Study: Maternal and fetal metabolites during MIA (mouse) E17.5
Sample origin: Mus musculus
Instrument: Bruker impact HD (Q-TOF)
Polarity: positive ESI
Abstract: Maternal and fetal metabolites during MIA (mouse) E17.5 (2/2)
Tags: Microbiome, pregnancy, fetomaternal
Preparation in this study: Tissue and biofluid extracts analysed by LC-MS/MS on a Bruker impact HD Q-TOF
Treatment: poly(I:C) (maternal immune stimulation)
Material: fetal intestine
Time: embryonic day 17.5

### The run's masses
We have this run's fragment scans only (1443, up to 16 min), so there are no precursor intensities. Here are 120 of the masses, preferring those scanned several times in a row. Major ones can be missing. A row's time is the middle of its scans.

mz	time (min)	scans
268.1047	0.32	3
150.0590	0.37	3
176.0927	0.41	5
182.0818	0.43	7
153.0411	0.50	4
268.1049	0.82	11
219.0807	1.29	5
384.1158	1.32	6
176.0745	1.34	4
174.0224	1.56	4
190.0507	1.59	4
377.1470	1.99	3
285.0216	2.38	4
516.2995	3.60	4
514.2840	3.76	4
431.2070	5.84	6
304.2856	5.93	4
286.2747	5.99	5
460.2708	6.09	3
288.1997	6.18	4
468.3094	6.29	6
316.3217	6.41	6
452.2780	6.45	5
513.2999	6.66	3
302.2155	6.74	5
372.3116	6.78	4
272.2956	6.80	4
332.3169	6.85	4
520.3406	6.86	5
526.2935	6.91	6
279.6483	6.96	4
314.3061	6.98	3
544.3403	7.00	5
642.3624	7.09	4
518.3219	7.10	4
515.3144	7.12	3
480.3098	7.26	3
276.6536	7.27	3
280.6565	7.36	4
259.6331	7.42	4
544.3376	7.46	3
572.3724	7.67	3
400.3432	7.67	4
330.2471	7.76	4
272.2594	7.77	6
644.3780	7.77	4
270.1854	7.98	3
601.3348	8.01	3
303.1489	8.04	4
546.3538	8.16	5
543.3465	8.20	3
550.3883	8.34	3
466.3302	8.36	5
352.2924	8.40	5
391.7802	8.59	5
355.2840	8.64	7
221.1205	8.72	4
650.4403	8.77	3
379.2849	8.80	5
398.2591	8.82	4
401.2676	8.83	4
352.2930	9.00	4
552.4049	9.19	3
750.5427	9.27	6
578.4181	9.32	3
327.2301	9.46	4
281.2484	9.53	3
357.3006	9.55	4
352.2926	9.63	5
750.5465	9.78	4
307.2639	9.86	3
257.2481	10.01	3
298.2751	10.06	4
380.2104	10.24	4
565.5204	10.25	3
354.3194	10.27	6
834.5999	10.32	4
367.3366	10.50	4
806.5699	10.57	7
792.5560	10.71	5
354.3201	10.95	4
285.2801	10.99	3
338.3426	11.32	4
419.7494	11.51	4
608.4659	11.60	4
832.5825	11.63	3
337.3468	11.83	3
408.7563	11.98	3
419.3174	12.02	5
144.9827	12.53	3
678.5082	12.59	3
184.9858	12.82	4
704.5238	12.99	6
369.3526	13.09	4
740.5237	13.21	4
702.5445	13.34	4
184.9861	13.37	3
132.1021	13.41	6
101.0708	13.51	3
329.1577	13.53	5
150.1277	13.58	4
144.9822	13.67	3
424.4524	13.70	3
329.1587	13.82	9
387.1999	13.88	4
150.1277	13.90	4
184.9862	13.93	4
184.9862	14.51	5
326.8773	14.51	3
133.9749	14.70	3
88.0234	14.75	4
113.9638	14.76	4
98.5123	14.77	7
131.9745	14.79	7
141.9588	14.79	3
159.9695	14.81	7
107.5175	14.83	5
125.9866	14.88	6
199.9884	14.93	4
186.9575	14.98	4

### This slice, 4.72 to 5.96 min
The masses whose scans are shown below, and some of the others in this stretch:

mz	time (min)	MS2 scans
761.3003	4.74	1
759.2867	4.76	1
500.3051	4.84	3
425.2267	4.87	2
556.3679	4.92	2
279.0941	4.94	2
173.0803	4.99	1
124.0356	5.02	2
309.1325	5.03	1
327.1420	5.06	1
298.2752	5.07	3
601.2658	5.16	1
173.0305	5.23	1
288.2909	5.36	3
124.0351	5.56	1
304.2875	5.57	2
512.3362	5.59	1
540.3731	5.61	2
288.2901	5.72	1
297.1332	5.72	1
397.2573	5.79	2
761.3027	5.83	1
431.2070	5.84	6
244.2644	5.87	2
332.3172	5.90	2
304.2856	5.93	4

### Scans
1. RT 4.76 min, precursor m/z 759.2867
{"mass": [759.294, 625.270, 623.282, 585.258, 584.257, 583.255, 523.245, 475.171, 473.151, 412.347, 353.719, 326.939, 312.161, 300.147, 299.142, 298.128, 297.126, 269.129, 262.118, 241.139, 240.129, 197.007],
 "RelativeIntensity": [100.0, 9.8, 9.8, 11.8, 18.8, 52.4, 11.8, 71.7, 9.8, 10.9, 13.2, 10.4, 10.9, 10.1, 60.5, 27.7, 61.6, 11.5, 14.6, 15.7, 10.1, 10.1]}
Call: Ion formula probably C39H43N4O12+. (p = 0.50).
Peak formulas, by exact mass: m/z 241.139 C8H21N2O6+ | m/z 262.118 C13H16N3O3+ | m/z 269.129 C16H17N2O2+ | m/z 297.126 C20H15N3+• | m/z 312.161 C19H22NO3+ | m/z 475.171 C23H27N2O9+ | m/z 523.245 C29H35N2O7+ | m/z 759.294 precursor

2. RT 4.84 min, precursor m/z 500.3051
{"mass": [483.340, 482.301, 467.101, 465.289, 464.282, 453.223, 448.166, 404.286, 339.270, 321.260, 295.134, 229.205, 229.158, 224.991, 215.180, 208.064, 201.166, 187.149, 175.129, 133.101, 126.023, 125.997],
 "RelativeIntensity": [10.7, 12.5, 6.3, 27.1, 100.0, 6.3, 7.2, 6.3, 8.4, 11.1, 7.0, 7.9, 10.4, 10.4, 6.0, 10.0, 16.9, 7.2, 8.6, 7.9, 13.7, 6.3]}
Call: Tentatively Taurodeoxycholic acid, CC(CCC(=O)NCCS(=O)(=O)O)C1CCC2C3CCC4CC(O)CCC4(C)C3CC(O)C12C or a related isomer (C26H45NO6S, [M+H]+). (p = 0.56).
Ranked candidates for C26H45NO6S [M+H]+: Taurodeoxycholic acid, CC(CCC(=O)NCCS(=O)(=O)O)C1CCC2C3CCC4CC(O)CCC4(C)C3CC(O)C12C, p=0.30 | CC(CCC(=O)NCCS(=O)(=O)O)C1CCC2C1C(C)CC1C2C(O)CC2CC(O)CCC21C, p=0.09 | Taurochenodeoxycholic acid, CC(CCC(=O)NCCS(=O)(=O)O)C1CCC2C3C(O)CC4CC(O)CCC4(C)C3CCC12C, p=0.08 | something else, p=0.53
Peak formulas, by exact mass: m/z 133.101 C10H13+ | m/z 187.149 C14H19+ | m/z 208.064 C7H14NO4S+ | m/z 215.180 C16H23+ | m/z 321.260 C24H33+ | m/z 339.270 C24H35O+ | m/z 464.282 C26H42NO4S+ | m/z 465.289 C26H43NO4S+•

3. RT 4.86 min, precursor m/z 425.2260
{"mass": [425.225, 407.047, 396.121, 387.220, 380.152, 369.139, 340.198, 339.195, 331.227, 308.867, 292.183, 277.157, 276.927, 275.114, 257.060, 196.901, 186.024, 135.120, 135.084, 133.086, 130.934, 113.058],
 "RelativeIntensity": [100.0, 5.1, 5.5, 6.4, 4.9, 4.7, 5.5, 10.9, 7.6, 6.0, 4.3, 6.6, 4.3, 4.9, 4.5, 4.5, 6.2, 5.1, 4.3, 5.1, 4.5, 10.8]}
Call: Ion formula probably C19H34N2NaO7+. A better scan would help confirm this.

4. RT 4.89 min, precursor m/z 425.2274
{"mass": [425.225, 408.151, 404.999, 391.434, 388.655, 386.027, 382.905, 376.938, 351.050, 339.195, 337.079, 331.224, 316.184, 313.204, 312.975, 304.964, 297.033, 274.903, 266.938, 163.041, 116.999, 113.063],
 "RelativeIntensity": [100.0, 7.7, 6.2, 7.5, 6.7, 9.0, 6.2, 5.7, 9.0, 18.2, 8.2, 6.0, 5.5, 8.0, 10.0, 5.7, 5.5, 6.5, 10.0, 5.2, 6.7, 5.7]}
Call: Ion formula probably C19H34N2NaO7+. A better scan would help confirm this.

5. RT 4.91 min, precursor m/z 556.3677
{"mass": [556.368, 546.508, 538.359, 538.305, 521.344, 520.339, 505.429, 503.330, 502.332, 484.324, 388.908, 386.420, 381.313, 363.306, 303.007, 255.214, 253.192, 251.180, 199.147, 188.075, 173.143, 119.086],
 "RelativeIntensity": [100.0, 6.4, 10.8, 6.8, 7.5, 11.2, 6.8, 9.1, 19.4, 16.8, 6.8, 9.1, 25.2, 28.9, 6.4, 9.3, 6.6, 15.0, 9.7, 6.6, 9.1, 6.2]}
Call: Ion formula probably C30H54NO6S+.

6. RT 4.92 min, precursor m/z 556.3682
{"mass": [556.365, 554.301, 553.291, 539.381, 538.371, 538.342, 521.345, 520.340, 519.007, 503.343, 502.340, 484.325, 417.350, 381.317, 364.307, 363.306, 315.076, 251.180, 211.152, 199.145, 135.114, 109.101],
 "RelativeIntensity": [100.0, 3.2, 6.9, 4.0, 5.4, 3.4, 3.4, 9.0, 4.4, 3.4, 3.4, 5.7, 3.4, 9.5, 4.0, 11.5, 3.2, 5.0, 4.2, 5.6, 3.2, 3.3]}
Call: Ion formula C30H54NO6S+; adduct and structure open. A better scan would help confirm this.

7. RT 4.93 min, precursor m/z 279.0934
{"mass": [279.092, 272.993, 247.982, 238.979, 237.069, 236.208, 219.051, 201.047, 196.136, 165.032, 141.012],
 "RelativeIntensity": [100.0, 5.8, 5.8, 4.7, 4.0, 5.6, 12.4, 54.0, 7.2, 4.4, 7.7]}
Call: Tentatively Triphenylphosphine oxide, O=P(c1ccccc1)(c1ccccc1)c1ccccc1 (C18H15OP, [M+H]+). (p = 0.56).
Ranked candidates for C18H15OP [M+H]+: Triphenylphosphine oxide, O=P(c1ccccc1)(c1ccccc1)c1ccccc1, p=0.56 | something else, p=0.44
Peak formulas, by exact mass: m/z 201.047 C12H10OP+ | m/z 279.092 precursor

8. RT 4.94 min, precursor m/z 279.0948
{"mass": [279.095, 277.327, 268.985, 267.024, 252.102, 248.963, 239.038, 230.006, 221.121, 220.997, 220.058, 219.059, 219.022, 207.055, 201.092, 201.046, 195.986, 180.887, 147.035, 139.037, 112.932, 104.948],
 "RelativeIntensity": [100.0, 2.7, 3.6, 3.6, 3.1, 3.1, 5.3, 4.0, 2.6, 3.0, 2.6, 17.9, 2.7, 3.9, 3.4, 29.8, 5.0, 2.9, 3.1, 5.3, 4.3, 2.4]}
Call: Tentatively Triphenylphosphine oxide, O=P(c1ccccc1)(c1ccccc1)c1ccccc1 (C18H15OP, [M+H]+).

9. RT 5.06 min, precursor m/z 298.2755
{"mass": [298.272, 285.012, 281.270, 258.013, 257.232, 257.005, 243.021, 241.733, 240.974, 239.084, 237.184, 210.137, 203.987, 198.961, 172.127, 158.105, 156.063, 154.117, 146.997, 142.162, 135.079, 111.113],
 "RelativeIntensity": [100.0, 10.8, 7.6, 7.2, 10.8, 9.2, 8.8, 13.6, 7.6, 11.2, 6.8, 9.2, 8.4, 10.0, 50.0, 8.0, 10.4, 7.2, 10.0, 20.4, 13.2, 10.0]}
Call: No confident formula. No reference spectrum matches.

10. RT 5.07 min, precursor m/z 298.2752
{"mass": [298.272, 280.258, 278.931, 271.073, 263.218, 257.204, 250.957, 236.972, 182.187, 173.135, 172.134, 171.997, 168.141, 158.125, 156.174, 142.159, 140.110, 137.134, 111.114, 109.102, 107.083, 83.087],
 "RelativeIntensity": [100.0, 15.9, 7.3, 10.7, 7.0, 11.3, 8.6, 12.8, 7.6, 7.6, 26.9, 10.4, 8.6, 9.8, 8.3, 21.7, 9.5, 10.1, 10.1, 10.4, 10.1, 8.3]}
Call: Low-mass fragments fit 172.134 C9H18NO2+, 142.159 C9H20N+, 109.102 C8H13+. No confident formula. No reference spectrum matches.

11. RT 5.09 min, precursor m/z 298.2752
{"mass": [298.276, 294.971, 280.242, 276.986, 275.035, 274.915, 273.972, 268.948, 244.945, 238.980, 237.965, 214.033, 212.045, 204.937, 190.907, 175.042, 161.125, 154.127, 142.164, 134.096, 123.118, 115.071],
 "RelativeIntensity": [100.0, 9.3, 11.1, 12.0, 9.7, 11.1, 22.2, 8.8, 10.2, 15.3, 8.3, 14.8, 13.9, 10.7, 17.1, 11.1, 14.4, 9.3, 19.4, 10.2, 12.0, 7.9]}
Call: Ion formula C18H36NO2+; adduct and structure open. A better scan would help confirm this. Much of the strong signal is not assigned to this ion.

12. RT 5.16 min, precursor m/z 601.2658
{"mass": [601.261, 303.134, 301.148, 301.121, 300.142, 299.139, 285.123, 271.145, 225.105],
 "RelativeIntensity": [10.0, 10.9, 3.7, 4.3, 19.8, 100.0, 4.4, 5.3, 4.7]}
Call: Ion formula C33H37N4O7+; adduct and structure open. (p = 0.95).
Peak formulas, by exact mass: m/z 271.145 C16H19N2O2+ | m/z 285.123 C16H17N2O3+ | m/z 299.139 C17H19N2O3+ | m/z 303.134 C16H19N2O4+ | m/z 601.261 precursor

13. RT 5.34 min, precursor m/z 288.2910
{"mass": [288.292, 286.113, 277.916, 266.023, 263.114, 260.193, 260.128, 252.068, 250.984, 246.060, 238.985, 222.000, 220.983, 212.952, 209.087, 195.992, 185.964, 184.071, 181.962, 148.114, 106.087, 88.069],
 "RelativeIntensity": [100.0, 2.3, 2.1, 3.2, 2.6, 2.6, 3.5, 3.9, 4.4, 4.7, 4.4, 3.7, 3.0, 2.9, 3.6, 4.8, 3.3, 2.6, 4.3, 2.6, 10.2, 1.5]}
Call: Ion formula probably C17H38NO2+. A better scan would help confirm this.

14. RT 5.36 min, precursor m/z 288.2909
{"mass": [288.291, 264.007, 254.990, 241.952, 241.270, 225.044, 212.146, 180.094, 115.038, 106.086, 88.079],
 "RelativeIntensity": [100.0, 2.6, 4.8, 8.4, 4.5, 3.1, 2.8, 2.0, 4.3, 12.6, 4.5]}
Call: Ion formula C17H38NO2+; adduct and structure open. A better scan would help confirm this.

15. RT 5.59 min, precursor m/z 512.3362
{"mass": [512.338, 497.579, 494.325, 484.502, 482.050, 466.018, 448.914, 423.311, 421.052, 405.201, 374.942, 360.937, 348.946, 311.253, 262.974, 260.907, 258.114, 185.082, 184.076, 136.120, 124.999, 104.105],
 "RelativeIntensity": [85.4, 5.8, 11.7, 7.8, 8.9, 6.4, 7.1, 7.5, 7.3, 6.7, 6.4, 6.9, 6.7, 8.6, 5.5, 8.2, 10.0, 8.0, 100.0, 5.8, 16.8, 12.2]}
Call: Ion formula probably C24H51NO8P+. (p = 0.79). Class: Glycerophospholipids.
Peak formulas, by exact mass: m/z 184.076 C12H10NO+ | m/z 494.325 C24H49NO7P+ | m/z 512.338 precursor

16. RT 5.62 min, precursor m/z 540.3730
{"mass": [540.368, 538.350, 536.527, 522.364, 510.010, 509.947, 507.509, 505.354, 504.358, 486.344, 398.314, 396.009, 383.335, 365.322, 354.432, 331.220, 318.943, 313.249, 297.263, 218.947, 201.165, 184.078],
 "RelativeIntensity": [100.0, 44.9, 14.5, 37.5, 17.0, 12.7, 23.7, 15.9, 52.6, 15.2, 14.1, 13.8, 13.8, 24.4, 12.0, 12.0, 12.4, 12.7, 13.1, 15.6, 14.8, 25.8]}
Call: Neutral losses: H2O to 522.364, 3 H2O to 486.344. No confident formula. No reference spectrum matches.

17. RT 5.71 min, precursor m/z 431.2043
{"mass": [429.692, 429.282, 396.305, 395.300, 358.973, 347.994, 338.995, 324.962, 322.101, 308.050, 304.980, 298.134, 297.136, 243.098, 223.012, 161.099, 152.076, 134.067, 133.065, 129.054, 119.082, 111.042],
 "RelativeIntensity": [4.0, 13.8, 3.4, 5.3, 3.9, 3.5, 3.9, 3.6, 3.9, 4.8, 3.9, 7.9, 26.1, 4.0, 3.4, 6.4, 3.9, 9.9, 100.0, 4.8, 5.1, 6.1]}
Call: Ion formula probably C24H31O7+. A better scan would help confirm this. (p = 0.77).
Peak formulas, by exact mass: m/z 129.054 C6H9O3+ | m/z 133.065 C9H9O+

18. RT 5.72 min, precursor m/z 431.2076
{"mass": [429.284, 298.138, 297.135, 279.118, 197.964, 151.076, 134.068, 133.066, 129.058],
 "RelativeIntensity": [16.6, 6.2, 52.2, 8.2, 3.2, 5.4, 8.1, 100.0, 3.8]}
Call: Ion formula probably C24H31O7+. A better scan would help confirm this. (p = 0.79).
Peak formulas, by exact mass: m/z 133.066 C9H9O+ | m/z 151.076 C9H11O2+ | m/z 297.135 C15H21O6+

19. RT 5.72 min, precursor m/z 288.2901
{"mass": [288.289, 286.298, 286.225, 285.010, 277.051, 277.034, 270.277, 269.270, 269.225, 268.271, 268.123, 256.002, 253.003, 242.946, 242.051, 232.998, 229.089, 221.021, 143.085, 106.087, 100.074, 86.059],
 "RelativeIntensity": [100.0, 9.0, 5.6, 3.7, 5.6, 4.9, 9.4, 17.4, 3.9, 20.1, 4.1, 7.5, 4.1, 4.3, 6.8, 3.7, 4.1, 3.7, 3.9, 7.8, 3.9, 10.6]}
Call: Ion formula probably C17H38NO2+.

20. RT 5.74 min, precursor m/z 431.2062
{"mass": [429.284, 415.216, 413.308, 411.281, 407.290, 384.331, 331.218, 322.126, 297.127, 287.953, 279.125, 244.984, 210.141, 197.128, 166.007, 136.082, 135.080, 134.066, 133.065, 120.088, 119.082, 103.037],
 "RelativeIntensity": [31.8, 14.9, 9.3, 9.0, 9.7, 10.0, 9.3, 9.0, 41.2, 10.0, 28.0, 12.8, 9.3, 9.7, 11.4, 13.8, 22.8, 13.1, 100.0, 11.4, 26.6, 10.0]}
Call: Ion formula probably C24H31O7+.

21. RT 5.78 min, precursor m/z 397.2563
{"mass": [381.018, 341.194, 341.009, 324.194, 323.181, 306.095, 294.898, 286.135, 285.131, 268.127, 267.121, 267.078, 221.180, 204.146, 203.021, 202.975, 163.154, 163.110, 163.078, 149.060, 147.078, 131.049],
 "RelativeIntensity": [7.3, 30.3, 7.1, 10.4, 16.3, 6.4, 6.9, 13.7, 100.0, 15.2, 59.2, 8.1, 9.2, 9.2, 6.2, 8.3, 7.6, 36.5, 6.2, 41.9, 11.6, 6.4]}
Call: Ion formula probably C22H37O6+. A better scan would help confirm this.

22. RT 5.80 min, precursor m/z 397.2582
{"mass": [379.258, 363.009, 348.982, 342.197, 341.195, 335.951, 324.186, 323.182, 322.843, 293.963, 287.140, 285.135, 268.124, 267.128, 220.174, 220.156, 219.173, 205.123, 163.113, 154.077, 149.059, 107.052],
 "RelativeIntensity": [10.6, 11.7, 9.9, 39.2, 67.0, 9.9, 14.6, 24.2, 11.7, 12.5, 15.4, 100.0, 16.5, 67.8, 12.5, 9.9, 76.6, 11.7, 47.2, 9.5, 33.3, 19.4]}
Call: Ion formula probably C22H37O6+. A better scan would help confirm this.

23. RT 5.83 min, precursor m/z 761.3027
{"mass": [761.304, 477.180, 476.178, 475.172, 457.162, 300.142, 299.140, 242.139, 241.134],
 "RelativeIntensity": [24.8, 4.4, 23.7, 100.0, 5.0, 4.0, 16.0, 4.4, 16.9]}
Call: C39H45N4O12+; most likely C39H44N4O12 as [M+H]+. No structure assigned. (p = 0.88).
Ranked candidates for C39H44N4O12 [M+H]+: Bilirubin glucuronide, C=CC1=C(C)C(=Cc2[nH]c(Cc3[nH]c(C=C4NC(=O)C(C)=C4C=C)c(C)c3CCC(=O)O)c(CCC(=O)OC3OC(C(=O)O)C(O)C(O)C3O)c2C)NC1=O, p=0.22 | mono(glucosyluronic acid)bilirubin, C=CC1=C(C)C(=Cc2[nH]c(Cc3[nH]c(C=C4NC(=O)C(C)=C4C=C)c(C)c3CCC(=O)OC3OC(C(=O)O)C(O)C(O)C3O)c(CCC(=O)O)c2C)NC1=O, p=0.13 | C=CC1=C(C)C(=Cc2[nH]c(Cc3[nH]c(C=C4NC(=O)C(C)=C4C=C)c(C)c3CCC(=O)O)c(CCC(=O)OC3C(O)OC(C(=O)O)C(O)C3O)c2C)NC1=O, p=0.12 | C=CC1=C(C)C(=Cc2[nH]c(Cc3[nH]c(C=C4NC(=O)C(C)=C4C=C)c(C)c3CCC(=O)OC3C(O)C(O)OC(C(=O)O)C3O)c(CCC(=O)O)c2C)NC1=O, p=0.04 | C=CC1=C(C)C(=Cc2[nH]c(Cc3[nH]c(C=C4NC(=O)C(C)=C4C=C)c(C)c3CCC(=O)O)c(CCC(=O)OC3C(O)C(O)OC(C(=O)O)C3O)c2C)NC1=O, p=0.03 | something else, p=0.46
Peak formulas, by exact mass: m/z 241.134 C15H17N2O+ | m/z 299.140 C17H19N2O3+ | m/z 457.162 C23H25N2O8+ | m/z 475.172 C23H27N2O9+ | m/z 761.304 precursor

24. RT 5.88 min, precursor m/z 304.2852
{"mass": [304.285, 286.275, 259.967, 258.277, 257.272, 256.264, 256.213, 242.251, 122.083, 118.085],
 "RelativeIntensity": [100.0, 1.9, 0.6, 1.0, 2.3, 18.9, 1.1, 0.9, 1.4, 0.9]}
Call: C17H38NO3+; most likely C17H37NO3 as [M+H]+. No structure assigned. A better scan would help confirm this. (p = 0.74).
Peak formulas, by exact mass: m/z 256.264 C16H34NO+ | m/z 286.275 C17H36NO2+ | m/z 304.285 precursor

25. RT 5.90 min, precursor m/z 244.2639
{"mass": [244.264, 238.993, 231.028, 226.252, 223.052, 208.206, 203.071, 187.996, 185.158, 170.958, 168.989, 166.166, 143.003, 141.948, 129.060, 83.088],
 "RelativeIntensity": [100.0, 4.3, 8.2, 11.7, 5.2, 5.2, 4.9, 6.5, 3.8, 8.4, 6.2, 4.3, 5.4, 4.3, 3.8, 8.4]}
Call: Ion formula probably C15H34NO+. A better scan would help confirm this.

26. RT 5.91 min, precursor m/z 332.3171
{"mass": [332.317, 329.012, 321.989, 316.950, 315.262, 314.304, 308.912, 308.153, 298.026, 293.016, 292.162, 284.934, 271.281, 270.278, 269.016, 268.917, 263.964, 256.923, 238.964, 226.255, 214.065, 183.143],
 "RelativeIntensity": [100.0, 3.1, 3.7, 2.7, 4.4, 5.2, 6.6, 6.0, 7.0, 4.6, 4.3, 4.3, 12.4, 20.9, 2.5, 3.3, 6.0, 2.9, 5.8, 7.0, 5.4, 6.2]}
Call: Ion formula probably C19H42NO3+. A better scan would help confirm this.

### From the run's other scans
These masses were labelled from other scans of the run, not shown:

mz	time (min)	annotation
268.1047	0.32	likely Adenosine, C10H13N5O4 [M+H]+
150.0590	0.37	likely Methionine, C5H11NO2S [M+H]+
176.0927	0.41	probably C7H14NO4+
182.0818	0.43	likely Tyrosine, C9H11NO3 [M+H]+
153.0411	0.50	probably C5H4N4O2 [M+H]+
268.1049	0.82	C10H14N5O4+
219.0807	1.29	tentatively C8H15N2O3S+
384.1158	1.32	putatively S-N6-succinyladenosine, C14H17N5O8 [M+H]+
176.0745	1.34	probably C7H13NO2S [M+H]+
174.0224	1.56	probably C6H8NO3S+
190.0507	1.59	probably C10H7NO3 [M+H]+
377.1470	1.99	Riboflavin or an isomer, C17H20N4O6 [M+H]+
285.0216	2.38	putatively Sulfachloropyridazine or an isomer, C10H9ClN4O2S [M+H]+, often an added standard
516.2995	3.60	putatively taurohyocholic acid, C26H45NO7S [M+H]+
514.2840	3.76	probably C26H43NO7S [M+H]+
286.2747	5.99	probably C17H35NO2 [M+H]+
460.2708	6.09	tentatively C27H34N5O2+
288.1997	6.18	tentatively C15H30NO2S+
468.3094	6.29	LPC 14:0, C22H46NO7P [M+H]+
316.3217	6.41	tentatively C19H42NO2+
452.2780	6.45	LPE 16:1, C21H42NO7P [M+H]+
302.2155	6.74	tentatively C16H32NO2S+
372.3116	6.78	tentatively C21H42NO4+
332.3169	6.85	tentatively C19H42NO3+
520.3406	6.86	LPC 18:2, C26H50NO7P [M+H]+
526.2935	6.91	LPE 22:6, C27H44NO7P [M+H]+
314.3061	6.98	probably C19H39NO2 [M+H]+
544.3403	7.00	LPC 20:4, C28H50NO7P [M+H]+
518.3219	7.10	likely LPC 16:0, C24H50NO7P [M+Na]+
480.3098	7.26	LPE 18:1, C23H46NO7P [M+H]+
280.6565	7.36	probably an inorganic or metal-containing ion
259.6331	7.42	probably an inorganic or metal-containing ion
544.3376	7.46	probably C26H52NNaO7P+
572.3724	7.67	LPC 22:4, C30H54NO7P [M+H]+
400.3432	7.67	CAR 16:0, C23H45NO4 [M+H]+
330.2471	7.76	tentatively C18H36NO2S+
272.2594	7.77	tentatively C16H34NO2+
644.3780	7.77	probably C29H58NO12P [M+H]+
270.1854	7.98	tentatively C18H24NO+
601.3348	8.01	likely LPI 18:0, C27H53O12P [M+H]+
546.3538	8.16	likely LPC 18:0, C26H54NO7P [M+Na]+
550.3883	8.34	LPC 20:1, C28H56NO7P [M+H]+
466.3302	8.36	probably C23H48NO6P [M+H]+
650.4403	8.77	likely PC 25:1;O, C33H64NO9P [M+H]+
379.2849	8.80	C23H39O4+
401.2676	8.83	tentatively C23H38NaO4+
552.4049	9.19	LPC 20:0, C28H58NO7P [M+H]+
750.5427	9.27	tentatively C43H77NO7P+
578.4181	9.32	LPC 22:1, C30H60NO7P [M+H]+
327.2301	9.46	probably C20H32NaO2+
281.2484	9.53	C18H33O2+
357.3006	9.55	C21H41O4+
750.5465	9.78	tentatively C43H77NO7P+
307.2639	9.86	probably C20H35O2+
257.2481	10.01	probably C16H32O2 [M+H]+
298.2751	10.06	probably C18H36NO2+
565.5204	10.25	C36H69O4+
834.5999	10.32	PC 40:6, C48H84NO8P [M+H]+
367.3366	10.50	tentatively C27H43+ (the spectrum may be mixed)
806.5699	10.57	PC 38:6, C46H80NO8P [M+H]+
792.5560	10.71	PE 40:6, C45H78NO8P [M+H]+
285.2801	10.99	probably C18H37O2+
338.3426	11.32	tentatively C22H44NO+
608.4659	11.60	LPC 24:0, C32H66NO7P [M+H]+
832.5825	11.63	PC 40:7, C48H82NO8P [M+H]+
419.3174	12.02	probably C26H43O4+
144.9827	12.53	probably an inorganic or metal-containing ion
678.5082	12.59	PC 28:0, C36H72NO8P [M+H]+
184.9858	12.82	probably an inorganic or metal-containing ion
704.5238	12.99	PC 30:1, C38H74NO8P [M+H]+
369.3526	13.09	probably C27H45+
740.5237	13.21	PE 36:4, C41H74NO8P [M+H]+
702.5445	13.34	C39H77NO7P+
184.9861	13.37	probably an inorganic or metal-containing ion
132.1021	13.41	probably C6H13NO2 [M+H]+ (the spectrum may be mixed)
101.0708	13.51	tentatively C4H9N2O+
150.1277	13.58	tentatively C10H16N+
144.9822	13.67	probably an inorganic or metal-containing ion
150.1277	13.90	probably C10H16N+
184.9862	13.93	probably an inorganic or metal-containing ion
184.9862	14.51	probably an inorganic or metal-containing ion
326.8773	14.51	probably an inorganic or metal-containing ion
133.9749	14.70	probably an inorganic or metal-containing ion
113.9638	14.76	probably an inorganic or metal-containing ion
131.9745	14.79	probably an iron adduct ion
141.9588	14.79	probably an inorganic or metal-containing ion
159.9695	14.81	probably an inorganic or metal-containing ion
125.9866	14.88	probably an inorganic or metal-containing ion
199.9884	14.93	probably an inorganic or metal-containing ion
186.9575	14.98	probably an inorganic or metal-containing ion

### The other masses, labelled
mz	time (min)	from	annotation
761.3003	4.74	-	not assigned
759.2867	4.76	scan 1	tentatively C39H43N4O12+
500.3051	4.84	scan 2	tentatively Taurodeoxycholic acid or an isomer, C26H45NO6S [M+H]+
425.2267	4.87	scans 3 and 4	tentatively C19H34N2NaO7+
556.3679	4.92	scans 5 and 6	tentatively C30H54NO6S+
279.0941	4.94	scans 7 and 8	tentatively Triphenylphosphine oxide, C18H15OP [M+H]+, usually a lab contaminant
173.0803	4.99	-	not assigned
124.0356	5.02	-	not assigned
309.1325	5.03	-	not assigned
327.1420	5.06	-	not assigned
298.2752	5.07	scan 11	probably C18H36NO2+ (the spectrum may be mixed)
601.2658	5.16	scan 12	C33H37N4O7+
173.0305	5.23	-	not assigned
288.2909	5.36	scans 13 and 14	tentatively C17H38NO2+
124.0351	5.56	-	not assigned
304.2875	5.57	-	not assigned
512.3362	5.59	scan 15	tentatively C24H51NO8P+
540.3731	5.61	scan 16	not assigned
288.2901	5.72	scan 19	tentatively C17H38NO2+
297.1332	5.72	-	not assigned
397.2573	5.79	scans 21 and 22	tentatively C22H37O6+
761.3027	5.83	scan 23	probably C39H44N4O12 [M+H]+
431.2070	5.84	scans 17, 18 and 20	tentatively C24H31O7+
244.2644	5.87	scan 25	tentatively C15H34NO+
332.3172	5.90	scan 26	tentatively C19H42NO3+
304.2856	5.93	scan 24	probably C17H37NO3 [M+H]+
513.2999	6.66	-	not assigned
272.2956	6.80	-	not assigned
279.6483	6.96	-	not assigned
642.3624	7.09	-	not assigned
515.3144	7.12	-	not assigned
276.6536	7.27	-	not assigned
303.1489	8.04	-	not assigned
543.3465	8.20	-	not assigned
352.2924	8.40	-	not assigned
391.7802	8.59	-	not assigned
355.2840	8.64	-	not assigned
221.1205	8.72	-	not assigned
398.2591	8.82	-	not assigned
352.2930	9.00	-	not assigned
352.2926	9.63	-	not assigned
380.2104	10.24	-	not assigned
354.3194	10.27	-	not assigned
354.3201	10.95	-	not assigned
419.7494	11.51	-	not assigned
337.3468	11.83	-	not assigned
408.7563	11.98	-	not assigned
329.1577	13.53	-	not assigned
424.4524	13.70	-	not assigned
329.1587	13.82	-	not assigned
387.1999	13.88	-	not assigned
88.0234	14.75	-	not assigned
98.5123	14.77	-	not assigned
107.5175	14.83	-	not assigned